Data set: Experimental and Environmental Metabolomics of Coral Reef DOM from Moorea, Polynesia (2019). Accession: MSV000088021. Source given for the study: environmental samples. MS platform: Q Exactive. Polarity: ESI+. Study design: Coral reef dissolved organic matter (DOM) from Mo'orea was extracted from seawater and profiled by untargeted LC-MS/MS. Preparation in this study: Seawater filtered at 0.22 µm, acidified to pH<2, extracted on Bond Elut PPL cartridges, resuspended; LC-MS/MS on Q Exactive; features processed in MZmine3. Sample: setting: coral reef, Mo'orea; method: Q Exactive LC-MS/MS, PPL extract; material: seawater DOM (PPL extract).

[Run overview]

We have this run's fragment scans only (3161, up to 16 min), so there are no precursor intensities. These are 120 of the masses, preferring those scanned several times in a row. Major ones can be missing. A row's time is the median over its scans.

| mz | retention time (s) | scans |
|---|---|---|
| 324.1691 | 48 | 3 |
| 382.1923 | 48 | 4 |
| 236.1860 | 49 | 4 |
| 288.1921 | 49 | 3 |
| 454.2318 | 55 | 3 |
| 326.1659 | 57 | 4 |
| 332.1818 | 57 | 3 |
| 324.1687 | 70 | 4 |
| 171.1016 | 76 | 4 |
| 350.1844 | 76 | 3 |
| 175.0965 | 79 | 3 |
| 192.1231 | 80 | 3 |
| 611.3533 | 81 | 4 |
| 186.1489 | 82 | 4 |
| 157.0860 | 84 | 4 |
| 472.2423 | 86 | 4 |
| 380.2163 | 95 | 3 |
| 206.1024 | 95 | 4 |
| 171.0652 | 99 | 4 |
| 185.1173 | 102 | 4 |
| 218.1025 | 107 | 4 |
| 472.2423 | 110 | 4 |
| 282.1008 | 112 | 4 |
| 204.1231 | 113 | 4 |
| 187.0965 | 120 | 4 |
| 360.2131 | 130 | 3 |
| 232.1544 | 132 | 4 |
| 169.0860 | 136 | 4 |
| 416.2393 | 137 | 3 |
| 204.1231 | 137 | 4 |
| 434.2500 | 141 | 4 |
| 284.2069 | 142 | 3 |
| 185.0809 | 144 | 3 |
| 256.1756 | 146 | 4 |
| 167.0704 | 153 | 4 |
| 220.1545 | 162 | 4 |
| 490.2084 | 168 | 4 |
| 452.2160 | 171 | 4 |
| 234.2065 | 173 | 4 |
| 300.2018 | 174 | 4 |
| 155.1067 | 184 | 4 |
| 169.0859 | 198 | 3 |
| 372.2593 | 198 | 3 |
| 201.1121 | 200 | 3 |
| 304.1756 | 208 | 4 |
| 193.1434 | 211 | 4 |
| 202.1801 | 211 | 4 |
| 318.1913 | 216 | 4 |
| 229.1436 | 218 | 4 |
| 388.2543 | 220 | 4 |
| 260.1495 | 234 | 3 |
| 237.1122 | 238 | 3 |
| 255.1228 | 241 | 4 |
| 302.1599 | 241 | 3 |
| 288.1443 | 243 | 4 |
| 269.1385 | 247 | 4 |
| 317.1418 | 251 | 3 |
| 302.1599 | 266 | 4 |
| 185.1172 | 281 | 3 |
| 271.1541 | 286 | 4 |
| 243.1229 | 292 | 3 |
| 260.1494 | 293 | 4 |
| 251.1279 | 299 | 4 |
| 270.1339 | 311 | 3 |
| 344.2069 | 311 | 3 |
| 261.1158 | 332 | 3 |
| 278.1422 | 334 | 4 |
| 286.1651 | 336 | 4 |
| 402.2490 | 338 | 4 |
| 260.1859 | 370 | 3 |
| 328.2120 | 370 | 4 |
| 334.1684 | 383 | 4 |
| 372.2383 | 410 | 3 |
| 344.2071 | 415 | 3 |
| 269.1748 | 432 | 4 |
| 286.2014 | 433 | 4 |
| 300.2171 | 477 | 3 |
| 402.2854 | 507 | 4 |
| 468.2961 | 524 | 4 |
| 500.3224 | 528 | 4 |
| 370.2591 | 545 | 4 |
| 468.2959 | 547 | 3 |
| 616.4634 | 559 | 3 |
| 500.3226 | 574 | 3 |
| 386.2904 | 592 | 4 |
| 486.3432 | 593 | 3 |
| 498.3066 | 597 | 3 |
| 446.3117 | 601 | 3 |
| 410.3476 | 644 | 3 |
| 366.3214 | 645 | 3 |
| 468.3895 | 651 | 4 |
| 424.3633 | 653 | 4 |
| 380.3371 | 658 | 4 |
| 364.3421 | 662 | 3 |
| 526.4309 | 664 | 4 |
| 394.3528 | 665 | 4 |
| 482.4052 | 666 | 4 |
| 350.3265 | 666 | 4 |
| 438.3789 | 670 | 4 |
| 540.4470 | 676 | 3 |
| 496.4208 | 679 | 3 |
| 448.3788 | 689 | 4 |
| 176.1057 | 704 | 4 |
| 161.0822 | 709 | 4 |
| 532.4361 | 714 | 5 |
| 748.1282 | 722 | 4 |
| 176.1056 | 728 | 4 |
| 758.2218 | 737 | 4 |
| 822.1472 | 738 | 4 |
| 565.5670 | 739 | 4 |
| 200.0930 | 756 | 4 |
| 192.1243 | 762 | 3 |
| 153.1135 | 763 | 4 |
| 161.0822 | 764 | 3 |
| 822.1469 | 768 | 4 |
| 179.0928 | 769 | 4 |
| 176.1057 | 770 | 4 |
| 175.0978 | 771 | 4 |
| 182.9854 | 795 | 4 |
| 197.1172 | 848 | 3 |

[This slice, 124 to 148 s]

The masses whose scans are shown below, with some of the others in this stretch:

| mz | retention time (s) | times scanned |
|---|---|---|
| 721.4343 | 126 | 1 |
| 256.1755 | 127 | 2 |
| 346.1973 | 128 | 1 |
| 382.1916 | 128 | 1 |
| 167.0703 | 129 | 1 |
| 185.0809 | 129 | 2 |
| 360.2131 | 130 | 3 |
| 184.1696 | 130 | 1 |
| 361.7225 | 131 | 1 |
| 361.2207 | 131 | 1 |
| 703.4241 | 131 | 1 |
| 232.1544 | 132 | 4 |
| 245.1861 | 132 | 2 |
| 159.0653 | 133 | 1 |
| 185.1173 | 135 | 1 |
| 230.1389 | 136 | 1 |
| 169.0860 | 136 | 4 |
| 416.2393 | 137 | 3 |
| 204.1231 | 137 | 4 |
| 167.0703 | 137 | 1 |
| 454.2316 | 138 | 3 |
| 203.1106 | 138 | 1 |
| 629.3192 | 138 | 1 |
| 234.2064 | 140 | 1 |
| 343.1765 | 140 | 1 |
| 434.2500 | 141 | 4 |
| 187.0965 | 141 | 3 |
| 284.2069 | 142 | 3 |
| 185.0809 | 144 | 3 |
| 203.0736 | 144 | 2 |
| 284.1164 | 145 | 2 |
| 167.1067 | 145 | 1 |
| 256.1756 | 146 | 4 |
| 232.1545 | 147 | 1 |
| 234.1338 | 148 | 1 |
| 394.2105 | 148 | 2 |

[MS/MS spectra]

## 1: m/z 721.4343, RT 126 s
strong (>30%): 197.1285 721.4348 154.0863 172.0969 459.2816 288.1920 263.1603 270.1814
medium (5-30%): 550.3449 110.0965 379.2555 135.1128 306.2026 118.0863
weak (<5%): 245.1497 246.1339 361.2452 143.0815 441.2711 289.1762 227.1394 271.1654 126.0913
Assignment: Ranked ion formulas (unconfirmed): C32H61N6O12+, score 0.57. The first would be C32H60N6O12 as [M+H]+. If C32H61N6O12+: fragments: 550.3449 C24H48N5O9+, 379.2555 C16H35N4O6+, 306.2026 C13H28N3O5+, 288.1920 C13H26N3O4+, 270.1814 C13H24N3O3+, 263.1603 C11H23N2O5+, 245.1497 C11H21N2O4+, 197.1285 C10H17N2O2+, 172.0969 C8H14NO3+, 154.0863 C8H12NO2+, 135.1128 C5H15N2O2+, 118.0863 C5H12NO2+, 110.0965 C7H12N+. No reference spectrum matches.

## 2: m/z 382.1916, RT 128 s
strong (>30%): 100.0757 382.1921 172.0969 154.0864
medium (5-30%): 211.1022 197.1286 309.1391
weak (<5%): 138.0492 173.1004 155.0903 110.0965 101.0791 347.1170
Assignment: Small ions: 172.0969 C8H14NO3+, 154.0864 C8H12NO2+, 100.0757 C5H10NO+. No formula scored well. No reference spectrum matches.

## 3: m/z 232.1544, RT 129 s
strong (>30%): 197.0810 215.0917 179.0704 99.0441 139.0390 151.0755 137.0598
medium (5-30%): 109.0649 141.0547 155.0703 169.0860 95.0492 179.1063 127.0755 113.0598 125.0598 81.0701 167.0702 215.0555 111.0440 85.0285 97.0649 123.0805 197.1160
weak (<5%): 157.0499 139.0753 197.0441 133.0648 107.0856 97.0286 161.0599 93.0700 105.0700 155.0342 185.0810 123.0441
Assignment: Ion C11H22NO4+, likely [M+NH4]+ of C11H18O4; structure open. Some main peaks are unassigned, so the spectrum may be mixed.

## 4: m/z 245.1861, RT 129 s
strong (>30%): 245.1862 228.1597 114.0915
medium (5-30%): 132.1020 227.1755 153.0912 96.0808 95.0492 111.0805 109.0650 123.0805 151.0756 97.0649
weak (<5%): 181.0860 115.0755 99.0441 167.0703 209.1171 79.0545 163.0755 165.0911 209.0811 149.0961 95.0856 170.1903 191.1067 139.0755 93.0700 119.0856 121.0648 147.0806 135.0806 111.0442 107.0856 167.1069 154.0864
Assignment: [M+H]+ of C12H24N2O3, probably N-(6-aminohexanoyl)-6-aminohexanoic acid, NCCCCCC(=O)NCCCCCC(=O)O. Class: Fatty Acyls.
Structure candidates for C12H24N2O3 [M+H]+, most likely first:
N-(6-aminohexanoyl)-6-aminohexanoic acid, NCCCCCC(=O)NCCCCCC(=O)O (0.71)
not listed (0.29)
Peaks:
245.1862 C12H25N2O3+ (precursor)
228.1597 C12H22NO3+
227.1755 C12H23N2O2+
153.0912 C9H13O2+
132.1020 C6H14NO2+ (*NCCCCCC(=O)O)
115.0755 C6H11O2+ (*CCCCCC(=O)O)
114.0915 C6H12NO+ (*C(=O)CCCCCN)
111.0805 C7H11O+
109.0650 C7H9O+
99.0441 C5H7O2+
97.0649 C6H9O+
96.0808 C6H10N+
95.0856 C7H11+
95.0492 C6H7O+
79.0545 C6H7+

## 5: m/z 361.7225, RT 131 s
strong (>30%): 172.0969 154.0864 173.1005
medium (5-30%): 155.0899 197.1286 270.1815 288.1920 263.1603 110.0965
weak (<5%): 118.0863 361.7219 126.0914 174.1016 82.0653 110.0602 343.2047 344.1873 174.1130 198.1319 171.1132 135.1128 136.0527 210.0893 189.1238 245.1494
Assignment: Small ions: 154.0864 C8H12NO2+, 110.0965 C7H12N+. No formula scored well. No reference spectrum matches.

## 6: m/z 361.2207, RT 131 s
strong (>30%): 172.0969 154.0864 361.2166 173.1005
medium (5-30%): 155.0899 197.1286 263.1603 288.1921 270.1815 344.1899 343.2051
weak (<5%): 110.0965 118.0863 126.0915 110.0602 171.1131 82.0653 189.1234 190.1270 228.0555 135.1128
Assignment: Small ions: 172.0969 C8H14NO3+, 154.0864 C8H12NO2+. No formula scored well. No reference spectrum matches.

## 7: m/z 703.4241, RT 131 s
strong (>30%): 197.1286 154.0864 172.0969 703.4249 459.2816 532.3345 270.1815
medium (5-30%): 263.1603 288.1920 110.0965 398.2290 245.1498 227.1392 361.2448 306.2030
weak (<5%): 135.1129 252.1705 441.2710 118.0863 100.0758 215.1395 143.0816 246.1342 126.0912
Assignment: Small ions: 172.0969 C8H14NO3+, 154.0864 C8H12NO2+, 110.0965 C7H12N+. No formula scored well. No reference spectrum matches.

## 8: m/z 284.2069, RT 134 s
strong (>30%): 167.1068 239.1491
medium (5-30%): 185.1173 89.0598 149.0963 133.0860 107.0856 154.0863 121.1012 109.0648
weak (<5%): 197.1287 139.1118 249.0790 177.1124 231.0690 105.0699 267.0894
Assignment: Ion C12H30NO6+, likely [M+NH4]+ of C12H26O6; structure open.
Peaks:
239.1491 C10H23O6+
185.1173 C10H17O3+
167.1068 C10H15O2+
154.0863 C8H12NO2+
109.0648 C7H9O+
107.0856 C8H11+
89.0598 C4H9O2+

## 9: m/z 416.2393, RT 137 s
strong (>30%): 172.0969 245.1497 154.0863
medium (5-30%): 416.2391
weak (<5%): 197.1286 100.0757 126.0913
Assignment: Ranked ion formulas (unconfirmed): C19H34N3O7+, score 0.87. The first would be C19H33N3O7 as [M+H]+. If C19H34N3O7+: peaks explained: 245.1497 C11H21N2O4+, 172.0969 C8H14NO3+, 154.0863 C8H12NO2+. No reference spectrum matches.

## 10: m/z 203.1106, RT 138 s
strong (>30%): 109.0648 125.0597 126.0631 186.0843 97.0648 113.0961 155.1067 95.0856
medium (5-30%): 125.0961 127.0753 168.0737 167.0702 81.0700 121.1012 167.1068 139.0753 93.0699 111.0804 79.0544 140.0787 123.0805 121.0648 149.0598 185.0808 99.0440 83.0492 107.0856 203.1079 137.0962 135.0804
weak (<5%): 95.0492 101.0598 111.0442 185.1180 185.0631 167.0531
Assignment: Ion C9H16NO4+, likely [M+NH4]+ of C9H12O4; structure open. What was isolated is the M+1 isotope of that ion.

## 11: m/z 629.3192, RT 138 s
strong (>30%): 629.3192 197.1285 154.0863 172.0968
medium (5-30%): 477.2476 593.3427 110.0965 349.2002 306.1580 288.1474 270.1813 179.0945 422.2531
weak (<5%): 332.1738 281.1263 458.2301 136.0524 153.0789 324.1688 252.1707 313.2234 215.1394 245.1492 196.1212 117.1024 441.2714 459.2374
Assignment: Mass differences fit HCl to 593.3427. Small ions: 172.0968 C8H14NO3+, 154.0863 C8H12NO2+, 110.0965 C7H12N+. Ranked ion formulas (unconfirmed): C32H45N4O9+, score 0.14. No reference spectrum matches.

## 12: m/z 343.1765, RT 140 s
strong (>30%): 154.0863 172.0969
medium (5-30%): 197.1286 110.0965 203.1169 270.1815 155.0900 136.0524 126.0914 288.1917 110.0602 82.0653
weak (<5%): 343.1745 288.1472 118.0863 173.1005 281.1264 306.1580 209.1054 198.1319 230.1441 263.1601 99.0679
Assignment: Ranked ion formulas (unconfirmed): C18H23N4O3+, score 0.52. The first would be C18H22N4O3 as [M+H]+. If C18H23N4O3+: assigned ions: 197.1286 C10H17N2O2+, 172.0969 C8H14NO3+, 154.0863 C8H12NO2+, 126.0914 C7H12NO+, 118.0863 C5H12NO2+, 110.0965 C7H12N+, 110.0602 C6H8NO+, 82.0653 C5H8N+. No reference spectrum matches.

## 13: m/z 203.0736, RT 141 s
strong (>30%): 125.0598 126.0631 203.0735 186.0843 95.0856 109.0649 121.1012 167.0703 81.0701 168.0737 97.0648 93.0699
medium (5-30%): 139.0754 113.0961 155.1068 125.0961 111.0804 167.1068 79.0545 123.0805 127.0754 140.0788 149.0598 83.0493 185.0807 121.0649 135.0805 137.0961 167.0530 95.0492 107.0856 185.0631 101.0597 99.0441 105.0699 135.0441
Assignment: The ion is C9H15O3S+. This scan alone may not settle the call.
Peaks:
203.0735 C9H15O3S+ (precursor)
185.0631 C9H13O2S+
167.0703 C9H11O3+
167.0530 C9H11OS+
155.1068 C9H15O2+
149.0598 C9H9O2+
139.0754 C8H11O2+
137.0961 C9H13O+
135.0441 C8H7O2+
127.0754 C7H11O2+
125.0961 C8H13O+
125.0598 C7H9O2+
121.0649 C8H9O+
113.0961 C7H13O+
111.0804 C7H11O+
109.0649 C7H9O+
107.0856 C8H11+
105.0699 C8H9+
101.0597 C5H9O2+
99.0441 C5H7O2+
97.0648 C6H9O+
95.0856 C7H11+
95.0492 C6H7O+
93.0699 C7H9+
83.0493 C5H7O+
81.0701 C6H9+
79.0545 C6H7+

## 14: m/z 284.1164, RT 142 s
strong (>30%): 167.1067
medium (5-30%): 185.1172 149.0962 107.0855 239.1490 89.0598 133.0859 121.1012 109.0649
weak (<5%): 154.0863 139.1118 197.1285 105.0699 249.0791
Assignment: Ion C10H22NO6S+, likely [M+NH4]+ of C10H18O6S; structure open. Some main peaks are unassigned, so the spectrum may be mixed.

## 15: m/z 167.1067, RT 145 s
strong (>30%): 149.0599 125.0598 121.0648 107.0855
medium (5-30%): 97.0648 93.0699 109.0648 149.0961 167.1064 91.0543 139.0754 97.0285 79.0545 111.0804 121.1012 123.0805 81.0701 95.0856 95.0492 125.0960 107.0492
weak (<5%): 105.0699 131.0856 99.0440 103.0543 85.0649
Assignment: The ion is C10H15O2+.
Peaks:
167.1064 C10H15O2+ (precursor)
139.0754 C8H11O2+
131.0856 C10H11+
125.0960 C8H13O+
125.0598 C7H9O2+
121.0648 C8H9O+
111.0804 C7H11O+
109.0648 C7H9O+
107.0855 C8H11+
107.0492 C7H7O+
105.0699 C8H9+
97.0648 C6H9O+
97.0285 C5H5O2+
95.0856 C7H11+
95.0492 C6H7O+
93.0699 C7H9+
91.0543 C7H7+
81.0701 C6H9+
79.0545 C6H7+

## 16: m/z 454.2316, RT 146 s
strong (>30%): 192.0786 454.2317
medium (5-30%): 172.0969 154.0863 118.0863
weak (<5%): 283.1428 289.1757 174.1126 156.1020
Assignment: Small ions: 172.0969 C8H14NO3+, 154.0863 C8H12NO2+, 118.0863 C5H12NO2+. Ranked ion formulas (unconfirmed): C23H33N3NaO5+, score 0.28. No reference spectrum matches.

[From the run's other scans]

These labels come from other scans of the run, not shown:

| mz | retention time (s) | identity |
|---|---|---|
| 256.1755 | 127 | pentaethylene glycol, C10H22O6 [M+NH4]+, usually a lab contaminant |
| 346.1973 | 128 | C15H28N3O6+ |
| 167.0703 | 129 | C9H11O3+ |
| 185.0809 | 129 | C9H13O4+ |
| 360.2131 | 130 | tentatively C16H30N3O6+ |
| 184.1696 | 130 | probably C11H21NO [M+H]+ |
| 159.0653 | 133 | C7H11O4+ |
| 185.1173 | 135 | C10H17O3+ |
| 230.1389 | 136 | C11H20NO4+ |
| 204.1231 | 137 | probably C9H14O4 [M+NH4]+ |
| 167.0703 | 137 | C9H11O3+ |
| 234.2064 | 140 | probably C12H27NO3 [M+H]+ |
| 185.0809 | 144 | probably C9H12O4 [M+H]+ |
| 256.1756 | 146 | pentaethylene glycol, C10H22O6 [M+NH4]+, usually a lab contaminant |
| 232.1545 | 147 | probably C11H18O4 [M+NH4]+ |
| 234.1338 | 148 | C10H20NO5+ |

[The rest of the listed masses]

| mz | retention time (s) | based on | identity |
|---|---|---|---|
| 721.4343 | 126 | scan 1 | unlabelled |
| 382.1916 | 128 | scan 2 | unlabelled |
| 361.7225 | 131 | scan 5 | unlabelled |
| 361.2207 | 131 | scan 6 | unlabelled |
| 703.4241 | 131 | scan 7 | unlabelled |
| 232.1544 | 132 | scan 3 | probably C11H18O4 [M+NH4]+ (the spectrum may be mixed) |
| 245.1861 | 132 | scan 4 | likely N-(6-aminohexanoyl)-6-aminohexanoic acid, C12H24N2O3 [M+H]+, usually a lab contaminant |
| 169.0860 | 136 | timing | probably [M+H-H2O]+ of the molecule that gives 204.1231 (C9H14O4) |
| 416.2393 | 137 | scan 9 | unlabelled |
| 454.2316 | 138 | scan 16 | unlabelled |
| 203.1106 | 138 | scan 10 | perhaps an isotope peak of C9H16NO4+ |
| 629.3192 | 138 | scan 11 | unlabelled |
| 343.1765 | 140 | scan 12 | unlabelled |
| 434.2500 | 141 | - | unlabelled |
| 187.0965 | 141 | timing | probably [M+H]+ of the molecule that gives 204.1231 (C9H14O4) |
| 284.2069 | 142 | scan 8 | probably C12H26O6 [M+NH4]+ |
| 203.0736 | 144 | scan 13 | probably C9H15O3S+ |
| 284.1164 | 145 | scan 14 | probably C10H18O6S [M+NH4]+ (the spectrum may be mixed) |
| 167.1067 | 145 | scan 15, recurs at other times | C10H15O2+ (perhaps background, or a peak's tail) |
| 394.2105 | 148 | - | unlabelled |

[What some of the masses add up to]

- At 137 s, 3 masses probably come from one molecule, C9H14O4: 204.1231 [M+NH4]+, 187.0965 [M+H]+ and 169.0860 [M+H-H2O]+.